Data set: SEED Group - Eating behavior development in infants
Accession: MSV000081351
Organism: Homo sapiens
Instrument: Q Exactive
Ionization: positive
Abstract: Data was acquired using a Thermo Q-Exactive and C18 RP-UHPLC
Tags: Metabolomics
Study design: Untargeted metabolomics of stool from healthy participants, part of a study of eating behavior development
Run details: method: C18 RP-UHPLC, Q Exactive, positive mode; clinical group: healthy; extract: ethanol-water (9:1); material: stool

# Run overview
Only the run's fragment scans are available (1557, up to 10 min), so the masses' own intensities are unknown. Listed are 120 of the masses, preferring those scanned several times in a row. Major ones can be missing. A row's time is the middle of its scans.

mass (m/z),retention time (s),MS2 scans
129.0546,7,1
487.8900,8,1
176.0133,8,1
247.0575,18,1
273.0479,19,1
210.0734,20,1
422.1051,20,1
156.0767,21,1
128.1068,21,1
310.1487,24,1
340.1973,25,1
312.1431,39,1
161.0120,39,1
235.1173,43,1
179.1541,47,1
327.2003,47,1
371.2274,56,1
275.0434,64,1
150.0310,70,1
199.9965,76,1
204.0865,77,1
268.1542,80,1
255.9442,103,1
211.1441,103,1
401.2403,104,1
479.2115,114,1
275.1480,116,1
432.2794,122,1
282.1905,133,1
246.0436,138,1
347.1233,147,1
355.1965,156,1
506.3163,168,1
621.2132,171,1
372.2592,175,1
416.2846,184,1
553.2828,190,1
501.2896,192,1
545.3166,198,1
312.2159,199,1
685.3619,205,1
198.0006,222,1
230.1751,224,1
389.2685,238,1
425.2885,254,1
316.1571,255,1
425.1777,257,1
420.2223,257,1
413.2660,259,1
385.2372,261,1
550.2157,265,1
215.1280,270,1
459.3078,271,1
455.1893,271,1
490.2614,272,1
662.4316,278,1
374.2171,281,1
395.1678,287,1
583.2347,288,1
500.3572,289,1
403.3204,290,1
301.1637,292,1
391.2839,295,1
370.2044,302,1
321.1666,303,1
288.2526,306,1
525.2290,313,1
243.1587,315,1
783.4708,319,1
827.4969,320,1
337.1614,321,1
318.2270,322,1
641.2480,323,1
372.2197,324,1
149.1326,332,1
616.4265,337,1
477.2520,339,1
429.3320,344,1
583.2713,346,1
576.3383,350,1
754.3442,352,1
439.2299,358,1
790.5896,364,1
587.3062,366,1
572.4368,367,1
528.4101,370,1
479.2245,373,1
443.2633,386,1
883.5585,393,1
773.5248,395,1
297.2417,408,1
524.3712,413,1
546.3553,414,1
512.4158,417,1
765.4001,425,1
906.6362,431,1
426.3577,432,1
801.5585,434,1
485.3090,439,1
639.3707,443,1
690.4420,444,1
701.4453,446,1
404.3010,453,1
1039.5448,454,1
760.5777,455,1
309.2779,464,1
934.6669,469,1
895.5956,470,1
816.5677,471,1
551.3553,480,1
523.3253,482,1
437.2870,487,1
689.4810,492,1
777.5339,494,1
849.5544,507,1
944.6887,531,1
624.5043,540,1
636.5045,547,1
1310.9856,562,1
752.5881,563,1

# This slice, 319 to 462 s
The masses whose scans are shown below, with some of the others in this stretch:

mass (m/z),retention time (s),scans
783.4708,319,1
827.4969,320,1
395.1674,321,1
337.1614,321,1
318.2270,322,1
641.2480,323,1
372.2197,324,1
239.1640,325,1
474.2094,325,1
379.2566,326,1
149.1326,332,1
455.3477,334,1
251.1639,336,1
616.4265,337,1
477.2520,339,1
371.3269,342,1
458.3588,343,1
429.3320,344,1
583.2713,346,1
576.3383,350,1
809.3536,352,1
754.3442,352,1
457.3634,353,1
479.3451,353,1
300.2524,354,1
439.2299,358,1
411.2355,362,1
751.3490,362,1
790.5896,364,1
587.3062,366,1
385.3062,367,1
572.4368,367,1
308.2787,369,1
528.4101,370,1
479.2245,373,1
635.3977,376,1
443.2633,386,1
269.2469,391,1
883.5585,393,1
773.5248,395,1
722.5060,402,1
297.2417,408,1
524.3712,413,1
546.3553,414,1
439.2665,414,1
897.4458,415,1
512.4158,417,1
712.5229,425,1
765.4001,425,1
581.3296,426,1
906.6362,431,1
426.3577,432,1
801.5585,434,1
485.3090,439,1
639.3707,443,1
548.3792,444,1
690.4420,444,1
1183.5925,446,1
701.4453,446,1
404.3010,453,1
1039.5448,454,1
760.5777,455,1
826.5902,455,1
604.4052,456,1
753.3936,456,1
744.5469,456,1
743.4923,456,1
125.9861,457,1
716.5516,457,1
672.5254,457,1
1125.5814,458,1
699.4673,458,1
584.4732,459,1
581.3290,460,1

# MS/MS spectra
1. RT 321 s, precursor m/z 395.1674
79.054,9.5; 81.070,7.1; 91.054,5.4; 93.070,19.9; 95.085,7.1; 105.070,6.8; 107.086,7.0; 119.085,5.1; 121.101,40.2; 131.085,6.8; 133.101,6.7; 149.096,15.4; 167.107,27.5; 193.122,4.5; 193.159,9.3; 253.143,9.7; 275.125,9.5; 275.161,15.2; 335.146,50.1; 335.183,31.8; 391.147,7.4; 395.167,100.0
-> Ion C18H28NaO8+, likely [M+Na]+ of C18H28O8; structure open. (p = 0.97).
Assigned peaks: 79.054 = C6H7+; 81.070 = C6H9+; 91.054 = C7H7+; 93.070 = C7H9+; 95.085 = C7H11+; 105.070 = C8H9+; 107.086 = C8H11+; 119.085 = C9H11+; 121.101 = C9H13+; 131.085 = C10H11+; 149.096 = C10H13O+; 167.107 = C10H15O2+; 193.122 = C12H17O2+; 193.159 = C13H21O+; 253.143 = C14H21O4+; 275.125 = C14H20NaO4+; 275.161 = C15H24NaO3+; 335.146 = C16H24NaO6+ loss of C2H4O2; 395.167 = C18H28NaO8+ (precursor)

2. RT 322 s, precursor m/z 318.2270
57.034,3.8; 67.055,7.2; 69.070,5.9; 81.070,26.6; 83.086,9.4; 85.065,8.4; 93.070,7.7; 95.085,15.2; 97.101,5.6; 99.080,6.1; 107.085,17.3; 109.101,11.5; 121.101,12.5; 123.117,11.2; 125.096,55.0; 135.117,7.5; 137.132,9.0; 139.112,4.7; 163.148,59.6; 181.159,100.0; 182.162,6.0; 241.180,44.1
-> Ion C16H32NO5+, likely [M+NH4]+ of C16H28O5; structure open. (p = 0.93).
Assigned peaks: 67.055 = C5H7+; 69.070 = C5H9+; 81.070 = C6H9+; 83.086 = C6H11+; 85.065 = C5H9O+; 93.070 = C7H9+; 95.085 = C7H11+; 97.101 = C7H13+; 99.080 = C6H11O+; 107.085 = C8H11+; 109.101 = C8H13+; 121.101 = C9H13+; 123.117 = C9H15+; 125.096 = C8H13O+; 135.117 = C10H15+; 137.132 = C10H17+; 139.112 = C9H15O+; 163.148 = C12H19+; 181.159 = C12H21O+; 241.180 = C14H25O3+ loss of C2H7NO2

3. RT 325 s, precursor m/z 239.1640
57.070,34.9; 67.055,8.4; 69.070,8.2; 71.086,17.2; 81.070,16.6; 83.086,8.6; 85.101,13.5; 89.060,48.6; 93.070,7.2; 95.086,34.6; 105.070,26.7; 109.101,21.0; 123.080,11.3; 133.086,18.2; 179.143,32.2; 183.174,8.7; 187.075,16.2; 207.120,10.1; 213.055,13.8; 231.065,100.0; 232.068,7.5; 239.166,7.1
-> Tentative composition C14H23O3+. (p = 0.86).
Assigned peaks: 57.070 = C4H9+; 67.055 = C5H7+; 69.070 = C5H9+; 71.086 = C5H11+; 81.070 = C6H9+; 83.086 = C6H11+; 85.101 = C6H13+; 93.070 = C7H9+; 95.086 = C7H11+; 105.070 = C8H9+; 109.101 = C8H13+; 123.080 = C8H11O+; 179.143 = C12H19O+ loss of C2H4O2; 183.174 = C12H23O+ loss of C2O2; 239.166 = C14H23O3+ (precursor)
Structure candidates for C14H22O3 [M+H]+, most likely first: geranyl acetoacetate, CC(=O)CC(=O)OCC=C(C)CCC=C(C)C, p=10%; CCC1=CC(=O)CC(CC(C)C)C1C(=O)OC, p=6%; methyl 2-methyl-4-oxo-6-pentylcyclohex-2-ene-1-carboxylate, CCCCCC1CC(=O)C=C(C)C1C(=O)OC, p=6%; none of these, p=78%

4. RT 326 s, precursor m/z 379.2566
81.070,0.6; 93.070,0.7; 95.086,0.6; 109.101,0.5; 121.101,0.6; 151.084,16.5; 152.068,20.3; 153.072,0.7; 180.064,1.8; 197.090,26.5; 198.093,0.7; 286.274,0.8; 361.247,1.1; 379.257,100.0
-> Ion C19H36N2NaO4+, likely [M+Na]+ of C19H36N2O4; structure open. (p = 0.99). Class: Carboxylic acids and derivatives.
Assigned peaks: 151.084 = C6H12N2NaO+; 152.068 = C6H11NNaO2+; 180.064 = C7H11NNaO3+; 197.090 = C7H14N2NaO3+; 361.247 = C19H34N2NaO3+ loss of H2O; 379.257 = C19H36N2NaO4+ (precursor)
Structure candidates for C19H36N2O4 [M+Na]+, most likely first: CCCCCCCCCCCC(=O)NC(CCCNC(C)=O)C(=O)O (in silico), p=13%; 2-(dodecanoylamino)-5-(ethylamino)-5-oxopentanoic acid, CCCCCCCCCCCC(=O)NC(CCC(=O)NCC)C(=O)O, p=4%; none of these, p=83%

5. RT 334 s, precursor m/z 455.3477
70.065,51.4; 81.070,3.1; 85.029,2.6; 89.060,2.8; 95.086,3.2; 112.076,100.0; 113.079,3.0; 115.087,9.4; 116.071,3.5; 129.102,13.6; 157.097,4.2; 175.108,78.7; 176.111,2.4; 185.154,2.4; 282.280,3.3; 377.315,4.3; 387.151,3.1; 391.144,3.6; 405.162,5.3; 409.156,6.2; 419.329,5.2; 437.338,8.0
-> Ion C25H47N2O5+, likely [M+H]+ of C25H46N2O5; structure open. (p = 0.94). Class: Carboxylic acids and derivatives.
Assigned peaks: 70.065 = C4H8N+; 112.076 = C6H10NO+; 115.087 = C5H11N2O+; 129.102 = C6H13N2O+; 157.097 = C7H13N2O2+; 175.108 = C7H15N2O3+; 377.315 = C23H41N2O2+ loss of C2H6O3; 419.329 = C25H43N2O3+ loss of 2 H2O; 437.338 = C25H45N2O4+ loss of H2O

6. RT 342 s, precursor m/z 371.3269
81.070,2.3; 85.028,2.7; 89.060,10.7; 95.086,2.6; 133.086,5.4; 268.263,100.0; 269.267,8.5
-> Ion formula C21H43N2O3+; adduct and structure open. (p = 0.99).
Assigned peaks: 268.263 = C17H34NO+

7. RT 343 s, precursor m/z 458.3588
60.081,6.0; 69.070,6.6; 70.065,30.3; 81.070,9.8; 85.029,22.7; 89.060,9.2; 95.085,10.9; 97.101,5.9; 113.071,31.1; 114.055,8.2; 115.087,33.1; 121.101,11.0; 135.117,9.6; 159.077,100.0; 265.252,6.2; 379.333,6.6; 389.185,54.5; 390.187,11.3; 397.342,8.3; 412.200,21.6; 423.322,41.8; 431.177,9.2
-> Ion C24H48N3O5+, likely [M+H]+ of C24H47N3O5; structure open. (p = 0.74). Class: Carboxylic acids and derivatives.
Assigned peaks: 60.081 = C3H10N+; 69.070 = C5H9+; 70.065 = C4H8N+; 81.070 = C6H9+; 85.029 = C4H5O2+; 95.085 = C7H11+; 97.101 = C7H13+; 113.071 = C5H9N2O+; 114.055 = C5H8NO2+; 115.087 = C5H11N2O+; 121.101 = C9H13+; 135.117 = C10H15+; 159.077 = C6H11N2O3+; 265.252 = C18H33O+; 379.333 = C23H43N2O2+ loss of CH5NO3; 397.342 = C23H45N2O3+ loss of CH3NO2; 423.322 = C24H43N2O4+ loss of H2O + NH3
Structure candidates for C24H47N3O5 [M+H]+, most likely first: CCCCCCCCCCCCCCCC(O)CC(=O)NC(CCCNC(N)=O)C(=O)O (in silico), p=14%; none of these, p=86%

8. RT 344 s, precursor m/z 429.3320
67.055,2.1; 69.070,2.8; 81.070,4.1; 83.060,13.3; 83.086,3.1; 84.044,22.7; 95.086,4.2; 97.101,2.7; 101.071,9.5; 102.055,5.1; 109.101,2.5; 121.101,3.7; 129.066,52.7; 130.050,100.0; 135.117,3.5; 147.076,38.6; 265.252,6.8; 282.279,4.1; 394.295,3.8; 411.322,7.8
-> Ion C23H45N2O5+, likely [M+H]+ of C23H44N2O5; structure open. (p = 0.99). Class: Carboxylic acids and derivatives.
Assigned peaks: 81.070 = C6H9+; 83.060 = C4H7N2+; 84.044 = C4H6NO+; 95.086 = C7H11+; 101.071 = C4H9N2O+; 102.055 = C4H8NO2+; 129.066 = C5H9N2O2+; 130.050 = C5H8NO3+; 147.076 = C5H11N2O3+; 265.252 = C18H33O+; 282.279 = C18H36NO+; 411.322 = C23H43N2O4+ loss of H2O

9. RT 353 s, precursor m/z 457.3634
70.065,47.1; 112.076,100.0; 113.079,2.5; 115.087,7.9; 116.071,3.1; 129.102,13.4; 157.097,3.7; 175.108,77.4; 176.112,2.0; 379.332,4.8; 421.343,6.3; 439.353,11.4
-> Ion C25H49N2O5+, likely [M+H]+ of C25H48N2O5; structure open. This ion alone may not settle the call. (p = 0.92).
Assigned peaks: 70.065 = C4H8N+; 112.076 = C6H10NO+; 115.087 = C5H11N2O+; 129.102 = C6H13N2O+; 175.108 = C7H15N2O3+; 379.332 = C23H43N2O2+ loss of C2H6O3; 421.343 = C25H45N2O3+ loss of 2 H2O; 439.353 = C25H47N2O4+ loss of H2O

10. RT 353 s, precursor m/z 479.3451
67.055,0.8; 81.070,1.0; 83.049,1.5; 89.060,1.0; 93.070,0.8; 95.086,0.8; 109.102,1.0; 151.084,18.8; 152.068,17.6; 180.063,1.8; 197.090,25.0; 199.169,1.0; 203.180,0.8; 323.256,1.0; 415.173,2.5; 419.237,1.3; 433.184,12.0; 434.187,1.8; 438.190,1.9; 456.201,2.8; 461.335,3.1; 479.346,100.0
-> Comes out with scan 9, and together they fit one molecule, C25H48N2O5, as [M+H]+ there and [M+Na]+ here. The ion is then C25H48N2NaO5+.
Assigned peaks: 81.070 = C6H9+; 83.049 = C5H7O+; 151.084 = C6H12N2NaO+; 152.068 = C6H11NNaO2+; 180.063 = C7H11NNaO3+; 197.090 = C7H14N2NaO3+; 199.169 = C12H23O2+; 461.335 = C25H46N2NaO4+ loss of H2O; 479.346 = C25H48N2NaO5+ (precursor)

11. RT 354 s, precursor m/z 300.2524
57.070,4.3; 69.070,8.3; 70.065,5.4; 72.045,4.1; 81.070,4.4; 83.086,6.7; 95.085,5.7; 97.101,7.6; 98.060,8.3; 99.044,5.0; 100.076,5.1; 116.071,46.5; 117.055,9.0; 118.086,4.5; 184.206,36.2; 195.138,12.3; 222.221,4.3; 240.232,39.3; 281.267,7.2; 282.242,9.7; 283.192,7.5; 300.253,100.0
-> Tentative composition C17H34NO3+. (p = 0.80).
Assigned peaks: 57.070 = C4H9+; 69.070 = C5H9+; 70.065 = C4H8N+; 72.045 = C3H6NO+; 81.070 = C6H9+; 83.086 = C6H11+; 95.085 = C7H11+; 97.101 = C7H13+; 98.060 = C5H8NO+; 99.044 = C5H7O2+; 100.076 = C5H10NO+; 116.071 = C5H10NO2+; 117.055 = C5H9O3+; 118.086 = C5H12NO2+; 184.206 = C12H26N+; 222.221 = C15H28N+ loss of C2H6O3; 240.232 = C15H30NO+ loss of C2H4O2; 282.242 = C17H32NO2+ loss of H2O; 300.253 = C17H34NO3+ (precursor)

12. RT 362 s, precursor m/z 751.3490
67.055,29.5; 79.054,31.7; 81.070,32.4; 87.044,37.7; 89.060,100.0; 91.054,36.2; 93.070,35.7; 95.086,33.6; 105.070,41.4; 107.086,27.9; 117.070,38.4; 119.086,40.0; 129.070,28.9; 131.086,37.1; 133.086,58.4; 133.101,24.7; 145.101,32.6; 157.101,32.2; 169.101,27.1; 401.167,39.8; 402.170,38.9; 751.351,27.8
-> Formula only (level 4): C33H51NO17, [M+NH4]+.
Assigned peaks: 67.055 = C5H7+; 79.054 = C6H7+; 81.070 = C6H9+; 87.044 = C4H7O2+; 89.060 = C4H9O2+; 91.054 = C7H7+; 93.070 = C7H9+; 95.086 = C7H11+; 105.070 = C8H9+; 107.086 = C8H11+; 117.070 = C9H9+; 119.086 = C9H11+; 129.070 = C10H9+; 131.086 = C10H11+; 145.101 = C11H13+; 157.101 = C12H13+; 169.101 = C13H13+; 401.167 = C15H29O12+; 402.170 = C25H24NO4+; 751.351 = C33H55N2O17+ (precursor)

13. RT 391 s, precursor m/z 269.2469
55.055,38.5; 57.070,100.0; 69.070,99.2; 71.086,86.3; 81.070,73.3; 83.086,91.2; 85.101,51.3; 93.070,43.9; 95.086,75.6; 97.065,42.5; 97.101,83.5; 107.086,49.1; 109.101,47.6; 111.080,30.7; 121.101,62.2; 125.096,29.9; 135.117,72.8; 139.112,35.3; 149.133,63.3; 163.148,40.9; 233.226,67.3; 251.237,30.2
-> Ion formula C17H33O2+; adduct and structure open. (p = 1.00). Class: Fatty Acyls.
Assigned peaks: 55.055 = C4H7+; 57.070 = C4H9+; 69.070 = C5H9+; 71.086 = C5H11+; 81.070 = C6H9+; 83.086 = C6H11+; 85.101 = C6H13+; 93.070 = C7H9+; 95.086 = C7H11+; 97.065 = C6H9O+; 97.101 = C7H13+; 107.086 = C8H11+; 109.101 = C8H13+; 111.080 = C7H11O+; 121.101 = C9H13+; 125.096 = C8H13O+; 135.117 = C10H15+; 139.112 = C9H15O+; 233.226 = C17H29+ loss of 2 H2O; 251.237 = C17H31O+ loss of H2O
Structure candidates for C17H34O3 [M+H-H2O]+, most likely first: methyl 7-hydroxyhexadecanoate, CCCCCCCCCC(O)CCCCCC(=O)OC, p=7%; methyl 10-hydroxyhexadecanoate, CCCCCCC(O)CCCCCCCCC(=O)OC, p=7%; methyl 8-hydroxyhexadecanoate, CCCCCCCCC(O)CCCCCCC(=O)OC, p=6%; methyl 6-hydroxyhexadecanoate, CCCCCCCCCCC(O)CCCCC(=O)OC, p=5%; methyl 9-hydroxyhexadecanoate, CCCCCCCC(O)CCCCCCCC(=O)OC, p=3%; none of these, p=72%

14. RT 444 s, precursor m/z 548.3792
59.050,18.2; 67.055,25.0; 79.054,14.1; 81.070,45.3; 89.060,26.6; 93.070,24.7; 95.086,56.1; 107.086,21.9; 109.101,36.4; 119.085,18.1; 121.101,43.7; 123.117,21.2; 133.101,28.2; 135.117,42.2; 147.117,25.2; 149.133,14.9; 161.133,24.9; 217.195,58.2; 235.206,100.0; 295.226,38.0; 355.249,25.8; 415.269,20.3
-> Ion C28H54NO9+, likely [M+NH4]+ of C28H50O9; structure open. (p = 0.99).
Assigned peaks: 59.050 = C3H7O+; 67.055 = C5H7+; 79.054 = C6H7+; 81.070 = C6H9+; 89.060 = C4H9O2+; 93.070 = C7H9+; 95.086 = C7H11+; 107.086 = C8H11+; 109.101 = C8H13+; 119.085 = C9H11+; 121.101 = C9H13+; 123.117 = C9H15+; 135.117 = C10H15+; 147.117 = C11H15+; 149.133 = C11H17+; 161.133 = C12H17+; 217.195 = C16H25+; 235.206 = C16H27O+; 295.226 = C18H31O3+; 355.249 = C20H35O5+; 415.269 = C22H39O7+

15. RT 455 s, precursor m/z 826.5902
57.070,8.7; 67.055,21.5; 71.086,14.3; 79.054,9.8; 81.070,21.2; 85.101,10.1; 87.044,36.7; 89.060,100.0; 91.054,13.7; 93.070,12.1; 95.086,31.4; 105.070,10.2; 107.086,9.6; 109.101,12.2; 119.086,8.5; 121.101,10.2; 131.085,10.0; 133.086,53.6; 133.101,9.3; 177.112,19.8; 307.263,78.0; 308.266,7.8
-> Ion C42H84NO14+, likely [M+NH4]+ of C42H80O14; structure open. (p = 0.74).
Assigned peaks: 57.070 = C4H9+; 67.055 = C5H7+; 71.086 = C5H11+; 79.054 = C6H7+; 81.070 = C6H9+; 85.101 = C6H13+; 87.044 = C4H7O2+; 89.060 = C4H9O2+; 91.054 = C7H7+; 93.070 = C7H9+; 95.086 = C7H11+; 105.070 = C8H9+; 107.086 = C8H11+; 109.101 = C8H13+; 119.086 = C9H11+; 121.101 = C9H13+; 131.085 = C10H11+; 177.112 = C8H17O4+; 307.263 = C20H35O2+
Structure candidates for C42H80O14 [M+NH4]+, most likely first: CCCCCC=CCC=CCCCCCCCC(=O)OCCOCCOCCOCCOCCOCCOCCOCCOCCOCCOCCOCCO (in silico), p=18%; none of these, p=82%

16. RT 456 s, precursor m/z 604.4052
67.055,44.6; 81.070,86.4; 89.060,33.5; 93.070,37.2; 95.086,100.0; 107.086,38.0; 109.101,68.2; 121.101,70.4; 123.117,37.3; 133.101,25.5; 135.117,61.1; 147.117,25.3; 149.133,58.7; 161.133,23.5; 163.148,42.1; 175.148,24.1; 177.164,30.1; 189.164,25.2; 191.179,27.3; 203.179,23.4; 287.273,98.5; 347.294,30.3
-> Tentative composition C31H58NO10+. (p = 0.56).
Assigned peaks: 67.055 = C5H7+; 81.070 = C6H9+; 89.060 = C4H9O2+; 93.070 = C7H9+; 95.086 = C7H11+; 107.086 = C8H11+; 109.101 = C8H13+; 121.101 = C9H13+; 123.117 = C9H15+; 135.117 = C10H15+; 147.117 = C11H15+; 149.133 = C11H17+; 161.133 = C12H17+; 163.148 = C12H19+; 175.148 = C13H19+; 177.164 = C13H21+; 189.164 = C14H21+; 191.179 = C14H23+; 203.179 = C15H23+; 287.273 = C21H35+; 347.294 = C23H39O2+

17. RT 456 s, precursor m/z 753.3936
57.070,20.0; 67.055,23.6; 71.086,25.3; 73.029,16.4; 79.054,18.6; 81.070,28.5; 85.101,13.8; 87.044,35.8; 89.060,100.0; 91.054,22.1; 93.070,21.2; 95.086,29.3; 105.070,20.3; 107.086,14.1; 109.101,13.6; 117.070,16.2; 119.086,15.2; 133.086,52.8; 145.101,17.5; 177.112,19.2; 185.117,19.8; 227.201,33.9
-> Tentative formulas, best first: C41H57N2O11+, score 0.09. Fragments with one fitting formula: 145.101 C11H13+, 119.086 C9H11+, 117.070 C9H9+, 109.101 C8H13+, 107.086 C8H11+, 105.070 C8H9+, 95.086 C7H11+, 93.070 C7H9+, 91.054 C7H7+, 89.060 C4H9O2+, 87.044 C4H7O2+, 85.101 C6H13+, 81.070 C6H9+, 79.054 C6H7+, 73.029 C3H5O2+, 71.086 C5H11+, 67.055 C5H7+, 57.070 C4H9+.

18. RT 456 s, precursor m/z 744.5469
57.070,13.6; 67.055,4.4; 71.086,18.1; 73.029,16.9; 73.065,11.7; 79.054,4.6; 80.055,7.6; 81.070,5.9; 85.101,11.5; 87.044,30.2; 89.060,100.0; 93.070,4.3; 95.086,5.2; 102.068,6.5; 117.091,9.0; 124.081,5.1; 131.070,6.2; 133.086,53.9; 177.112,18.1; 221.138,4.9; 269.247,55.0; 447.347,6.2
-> Ion C37H78NO13+, likely [M+NH4]+ of C37H74O13; structure open. (p = 0.86).
Assigned peaks: 57.070 = C4H9+; 67.055 = C5H7+; 71.086 = C5H11+; 73.029 = C3H5O2+; 73.065 = C4H9O+; 79.054 = C6H7+; 81.070 = C6H9+; 85.101 = C6H13+; 87.044 = C4H7O2+; 89.060 = C4H9O2+; 93.070 = C7H9+; 95.086 = C7H11+; 117.091 = C6H13O2+; 131.070 = C6H11O3+; 177.112 = C8H17O4+; 221.138 = C10H21O5+; 269.247 = C17H33O2+
Structure candidates for C37H74O13 [M+NH4]+, most likely first: CCCCCCCCCCCCCCC(=O)OCCOCCOCCOCCOCCOCCOCCOCCOCCOCCOCCO (in silico), p=19%; none of these, p=81%

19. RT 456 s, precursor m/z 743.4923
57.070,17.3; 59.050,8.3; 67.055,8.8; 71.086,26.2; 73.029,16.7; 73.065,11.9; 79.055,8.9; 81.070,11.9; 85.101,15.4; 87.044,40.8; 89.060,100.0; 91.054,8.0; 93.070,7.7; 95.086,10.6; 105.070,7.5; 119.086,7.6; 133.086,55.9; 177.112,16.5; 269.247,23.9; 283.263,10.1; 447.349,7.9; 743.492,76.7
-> Tentatively CCCCCC=CCC=CCCCCCCCC(=O)OCCOCCOCCOCCOCCOCCOCCOCCOCCOCCO or a related isomer (C38H72O12, [M+Na]+). This ion alone may not settle the call. (p = 0.54).
Assigned peaks: 57.070 = C4H9+; 59.050 = C3H7O+; 67.055 = C5H7+; 71.086 = C5H11+; 73.029 = C3H5O2+; 73.065 = C4H9O+; 79.055 = C6H7+; 81.070 = C6H9+; 85.101 = C6H13+; 87.044 = C4H7O2+; 89.060 = C4H9O2+; 91.054 = C7H7+; 93.070 = C7H9+; 95.086 = C7H11+; 105.070 = C8H9+; 119.086 = C9H11+; 177.112 = C8H17O4+; 269.247 = C17H33O2+; 283.263 = C18H35O2+; 743.492 = C38H72NaO12+ (precursor)

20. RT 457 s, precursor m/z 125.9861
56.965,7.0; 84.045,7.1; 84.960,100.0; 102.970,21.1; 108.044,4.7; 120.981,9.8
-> Probably not a sample metabolite as such: calcium adduct ion, CaC3H4NO2+. (p = 0.65)

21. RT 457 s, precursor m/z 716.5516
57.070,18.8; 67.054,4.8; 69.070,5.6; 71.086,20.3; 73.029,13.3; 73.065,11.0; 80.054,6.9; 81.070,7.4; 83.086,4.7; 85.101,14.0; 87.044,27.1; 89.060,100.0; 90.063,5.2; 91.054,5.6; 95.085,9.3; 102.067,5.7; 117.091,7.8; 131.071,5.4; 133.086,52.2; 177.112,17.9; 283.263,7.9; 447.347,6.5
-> Tentatively CCCCCCCCCCCCCCOCCOCCOCCOCCOCCOCCOCCOCCOCCOCCOCCO or a related isomer (C36H74O12, [M+NH4]+). (p = 0.51).
Assigned peaks: 57.070 = C4H9+; 67.054 = C5H7+; 69.070 = C5H9+; 71.086 = C5H11+; 73.029 = C3H5O2+; 73.065 = C4H9O+; 81.070 = C6H9+; 83.086 = C6H11+; 85.101 = C6H13+; 87.044 = C4H7O2+; 89.060 = C4H9O2+; 91.054 = C7H7+; 95.085 = C7H11+; 117.091 = C6H13O2+; 131.071 = C6H11O3+; 177.112 = C8H17O4+; 283.263 = C18H35O2+
Structure candidates for C36H74O12 [M+NH4]+, most likely first: CCCCCCCCCCCCCCOCCOCCOCCOCCOCCOCCOCCOCCOCCOCCOCCO, p=38%; CCCCCCCCCCCCOCC(CC)OCCOCCOCCOCCOCCOCCOCCOCCOCCOCCO, p=9%; CCCCCCCCCCCCOCCCCOCCOCCOCCOCCOCCOCCOCCOCCOCCOCCO, p=5%; CCCCCCCCOCCOCCOCCOCCOCCOCCOCCOCCOCCOCCOCCOCCCCCC, p=4%; none of these, p=44%

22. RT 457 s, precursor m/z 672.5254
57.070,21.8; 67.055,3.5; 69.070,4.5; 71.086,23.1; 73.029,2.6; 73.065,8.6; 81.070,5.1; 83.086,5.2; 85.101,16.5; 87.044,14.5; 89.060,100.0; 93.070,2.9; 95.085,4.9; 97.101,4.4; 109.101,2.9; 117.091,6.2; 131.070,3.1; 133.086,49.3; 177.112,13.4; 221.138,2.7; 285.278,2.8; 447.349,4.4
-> Tentatively CCCCCCCCCCCCCCOCCOCCOCCOCCOCCOCCOCCOCCOCCOCCO or a related isomer (C34H70O11, [M+NH4]+). (p = 0.58).
Assigned peaks: 57.070 = C4H9+; 69.070 = C5H9+; 71.086 = C5H11+; 73.065 = C4H9O+; 81.070 = C6H9+; 83.086 = C6H11+; 85.101 = C6H13+; 87.044 = C4H7O2+; 89.060 = C4H9O2+; 95.085 = C7H11+; 97.101 = C7H13+; 117.091 = C6H13O2+; 177.112 = C8H17O4+

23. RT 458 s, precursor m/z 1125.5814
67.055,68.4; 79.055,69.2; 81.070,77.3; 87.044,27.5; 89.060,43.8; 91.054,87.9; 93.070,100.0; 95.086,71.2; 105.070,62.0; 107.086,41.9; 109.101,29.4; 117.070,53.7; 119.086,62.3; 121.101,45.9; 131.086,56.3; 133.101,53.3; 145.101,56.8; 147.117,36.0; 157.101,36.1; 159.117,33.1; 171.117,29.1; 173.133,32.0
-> Fragments with one fitting formula: 173.133 C13H17+, 171.117 C13H15+, 159.117 C12H15+, 157.101 C12H13+, 147.117 C11H15+, 145.101 C11H13+, 131.086 C10H11+, 121.101 C9H13+, 119.086 C9H11+, 117.070 C9H9+, 109.101 C8H13+, 107.086 C8H11+, 105.070 C8H9+, 95.086 C7H11+, 93.070 C7H9+, 91.054 C7H7+, 89.060 C4H9O2+, 87.044 C4H7O2+, 81.070 C6H9+, 79.055 C6H7+, 67.055 C5H7+.

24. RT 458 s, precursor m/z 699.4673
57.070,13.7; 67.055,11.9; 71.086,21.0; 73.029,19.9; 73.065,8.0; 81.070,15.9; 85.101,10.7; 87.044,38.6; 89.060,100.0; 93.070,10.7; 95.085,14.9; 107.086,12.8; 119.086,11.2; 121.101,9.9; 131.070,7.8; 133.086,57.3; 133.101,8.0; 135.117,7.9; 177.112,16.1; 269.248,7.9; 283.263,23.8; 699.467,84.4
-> Tentative formulas, best first: C38H67O11+, score 0.65. The first would be C38H66O11 as [M+H]+. Assuming C38H67O11+: fragments: 283.263 C18H35O2+, 269.248 C17H33O2+, 135.117 C10H15+, 131.070 C6H11O3+, 121.101 C9H13+, 119.086 C9H11+, 107.086 C8H11+, 95.085 C7H11+, 93.070 C7H9+, 87.044 C4H7O2+, 85.101 C6H13+, 81.070 C6H9+, 73.065 C4H9O+, 73.029 C3H5O2+, 71.086 C5H11+, 67.055 C5H7+, 57.070 C4H9+.

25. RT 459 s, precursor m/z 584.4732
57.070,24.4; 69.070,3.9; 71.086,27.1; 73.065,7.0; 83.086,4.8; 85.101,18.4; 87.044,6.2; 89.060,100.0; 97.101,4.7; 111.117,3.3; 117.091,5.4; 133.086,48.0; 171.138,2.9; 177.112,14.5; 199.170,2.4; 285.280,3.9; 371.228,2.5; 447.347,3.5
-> Tentatively CCCCCCCCCCCCCCOCCOCCOCCOCCOCCOCCOCCOCCO or a related isomer (C30H62O9, [M+NH4]+). (p = 0.50). Class: Organooxygen compounds.
Assigned peaks: 57.070 = C4H9+; 71.086 = C5H11+; 73.065 = C4H9O+; 83.086 = C6H11+; 85.101 = C6H13+; 87.044 = C4H7O2+; 89.060 = C4H9O2+; 97.101 = C7H13+; 117.091 = C6H13O2+; 177.112 = C8H17O4+

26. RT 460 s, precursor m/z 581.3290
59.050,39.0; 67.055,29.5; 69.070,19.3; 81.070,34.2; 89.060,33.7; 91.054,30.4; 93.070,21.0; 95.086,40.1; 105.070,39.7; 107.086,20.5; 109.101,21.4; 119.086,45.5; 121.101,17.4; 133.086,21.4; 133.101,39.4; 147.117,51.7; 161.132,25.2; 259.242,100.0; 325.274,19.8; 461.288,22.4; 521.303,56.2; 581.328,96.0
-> Tentative composition C29H50NaO10+. The call may need more than this one scan. (p = 0.54).
Assigned peaks: 59.050 = C3H7O+; 67.055 = C5H7+; 69.070 = C5H9+; 81.070 = C6H9+; 89.060 = C4H9O2+; 91.054 = C7H7+; 93.070 = C7H9+; 95.086 = C7H11+; 105.070 = C8H9+; 107.086 = C8H11+; 109.101 = C8H13+; 119.086 = C9H11+; 121.101 = C9H13+; 147.117 = C11H15+; 161.132 = C12H17+; 259.242 = C19H31+; 325.274 = C20H37O3+; 581.328 = C29H50NaO10+ (precursor)

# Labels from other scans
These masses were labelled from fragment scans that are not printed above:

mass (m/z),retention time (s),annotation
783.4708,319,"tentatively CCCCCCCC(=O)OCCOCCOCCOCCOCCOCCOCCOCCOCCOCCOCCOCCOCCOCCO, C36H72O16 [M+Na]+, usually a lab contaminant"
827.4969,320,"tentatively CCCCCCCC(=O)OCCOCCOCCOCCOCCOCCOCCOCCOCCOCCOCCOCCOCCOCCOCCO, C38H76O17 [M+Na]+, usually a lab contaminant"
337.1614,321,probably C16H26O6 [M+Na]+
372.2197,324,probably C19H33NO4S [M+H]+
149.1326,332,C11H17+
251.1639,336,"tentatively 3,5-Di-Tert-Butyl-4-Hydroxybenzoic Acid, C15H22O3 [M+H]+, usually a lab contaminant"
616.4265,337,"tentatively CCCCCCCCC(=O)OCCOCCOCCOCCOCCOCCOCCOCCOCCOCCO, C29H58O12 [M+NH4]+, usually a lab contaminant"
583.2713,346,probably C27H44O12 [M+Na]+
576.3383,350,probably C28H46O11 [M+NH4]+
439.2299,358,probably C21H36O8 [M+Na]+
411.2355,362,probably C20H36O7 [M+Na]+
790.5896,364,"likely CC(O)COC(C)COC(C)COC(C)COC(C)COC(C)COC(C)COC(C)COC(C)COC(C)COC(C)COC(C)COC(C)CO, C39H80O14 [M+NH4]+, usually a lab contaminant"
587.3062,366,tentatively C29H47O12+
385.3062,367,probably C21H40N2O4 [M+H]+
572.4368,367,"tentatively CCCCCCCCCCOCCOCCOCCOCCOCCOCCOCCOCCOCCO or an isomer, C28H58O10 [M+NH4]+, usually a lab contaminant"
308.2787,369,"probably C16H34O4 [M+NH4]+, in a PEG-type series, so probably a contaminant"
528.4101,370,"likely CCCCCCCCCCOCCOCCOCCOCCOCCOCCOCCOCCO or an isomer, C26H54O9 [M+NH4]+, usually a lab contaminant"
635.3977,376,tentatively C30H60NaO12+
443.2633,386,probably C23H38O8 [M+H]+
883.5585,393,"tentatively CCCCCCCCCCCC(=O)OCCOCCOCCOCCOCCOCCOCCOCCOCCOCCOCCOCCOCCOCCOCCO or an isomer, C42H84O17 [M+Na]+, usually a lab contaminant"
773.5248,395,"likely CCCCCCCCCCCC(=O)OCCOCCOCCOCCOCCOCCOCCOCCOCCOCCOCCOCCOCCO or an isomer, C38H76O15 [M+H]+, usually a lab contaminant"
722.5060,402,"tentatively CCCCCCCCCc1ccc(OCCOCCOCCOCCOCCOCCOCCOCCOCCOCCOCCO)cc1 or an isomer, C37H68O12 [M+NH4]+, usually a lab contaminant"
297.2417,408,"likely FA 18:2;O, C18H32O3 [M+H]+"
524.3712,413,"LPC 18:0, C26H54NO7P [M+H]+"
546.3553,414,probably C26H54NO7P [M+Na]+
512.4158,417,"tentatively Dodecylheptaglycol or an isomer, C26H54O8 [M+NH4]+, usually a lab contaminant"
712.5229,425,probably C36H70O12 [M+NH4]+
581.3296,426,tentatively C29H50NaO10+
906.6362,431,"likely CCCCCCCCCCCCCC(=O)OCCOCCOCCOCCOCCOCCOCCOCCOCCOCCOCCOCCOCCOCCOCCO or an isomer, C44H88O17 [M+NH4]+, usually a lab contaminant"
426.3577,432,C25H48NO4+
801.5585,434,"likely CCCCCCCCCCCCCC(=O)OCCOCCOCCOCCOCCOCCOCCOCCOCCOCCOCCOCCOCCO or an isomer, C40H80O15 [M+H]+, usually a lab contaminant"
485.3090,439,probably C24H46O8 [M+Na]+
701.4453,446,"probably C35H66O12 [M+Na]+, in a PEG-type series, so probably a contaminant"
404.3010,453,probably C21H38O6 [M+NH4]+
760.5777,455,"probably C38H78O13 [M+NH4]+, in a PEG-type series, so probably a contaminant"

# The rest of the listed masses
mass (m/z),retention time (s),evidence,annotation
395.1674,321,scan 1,probably C18H28O8 [M+Na]+
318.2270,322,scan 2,probably C16H28O5 [M+NH4]+
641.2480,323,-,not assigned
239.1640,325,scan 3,tentatively C14H23O3+
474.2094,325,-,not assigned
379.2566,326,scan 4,probably C19H36N2O4 [M+Na]+
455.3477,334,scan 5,probably C25H46N2O5 [M+H]+
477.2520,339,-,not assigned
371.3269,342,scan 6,C21H43N2O3+
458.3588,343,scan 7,probably C24H47N3O5 [M+H]+
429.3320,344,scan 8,probably C23H44N2O5 [M+H]+
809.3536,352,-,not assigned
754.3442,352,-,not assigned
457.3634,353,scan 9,probably C25H48N2O5 [M+H]+
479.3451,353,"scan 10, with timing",probably [M+Na]+ of the molecule that gives 457.3634 (C25H48N2O5)
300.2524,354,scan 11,tentatively C17H34NO3+
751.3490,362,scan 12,probably C33H51NO17 [M+NH4]+
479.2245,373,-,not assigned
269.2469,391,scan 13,C17H33O2+
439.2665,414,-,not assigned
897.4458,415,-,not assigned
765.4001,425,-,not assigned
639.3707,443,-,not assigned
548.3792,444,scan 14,probably C28H50O9 [M+NH4]+
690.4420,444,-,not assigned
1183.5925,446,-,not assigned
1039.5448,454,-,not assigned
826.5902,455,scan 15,probably C42H80O14 [M+NH4]+
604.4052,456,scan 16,tentatively C31H58NO10+
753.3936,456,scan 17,not assigned
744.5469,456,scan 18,probably C37H74O13 [M+NH4]+
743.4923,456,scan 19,"tentatively CCCCCC=CCC=CCCCCCCCC(=O)OCCOCCOCCOCCOCCOCCOCCOCCOCCOCCO or an isomer, C38H72O12 [M+Na]+, usually a lab contaminant"
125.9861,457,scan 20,probably a calcium adduct ion
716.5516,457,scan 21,"tentatively CCCCCCCCCCCCCCOCCOCCOCCOCCOCCOCCOCCOCCOCCOCCOCCO or an isomer, C36H74O12 [M+NH4]+, usually a lab contaminant"
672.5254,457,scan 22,"tentatively CCCCCCCCCCCCCCOCCOCCOCCOCCOCCOCCOCCOCCOCCOCCO or an isomer, C34H70O11 [M+NH4]+, usually a lab contaminant"
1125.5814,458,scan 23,not assigned
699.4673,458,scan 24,not assigned
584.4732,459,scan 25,"tentatively CCCCCCCCCCCCCCOCCOCCOCCOCCOCCOCCOCCOCCO or an isomer, C30H62O9 [M+NH4]+, usually a lab contaminant"
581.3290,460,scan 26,tentatively C29H50NaO10+

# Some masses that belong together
- At 353 s, 2 masses probably come from one molecule, C25H48N2O5: 457.3634 [M+H]+ and 479.3451 [M+Na]+.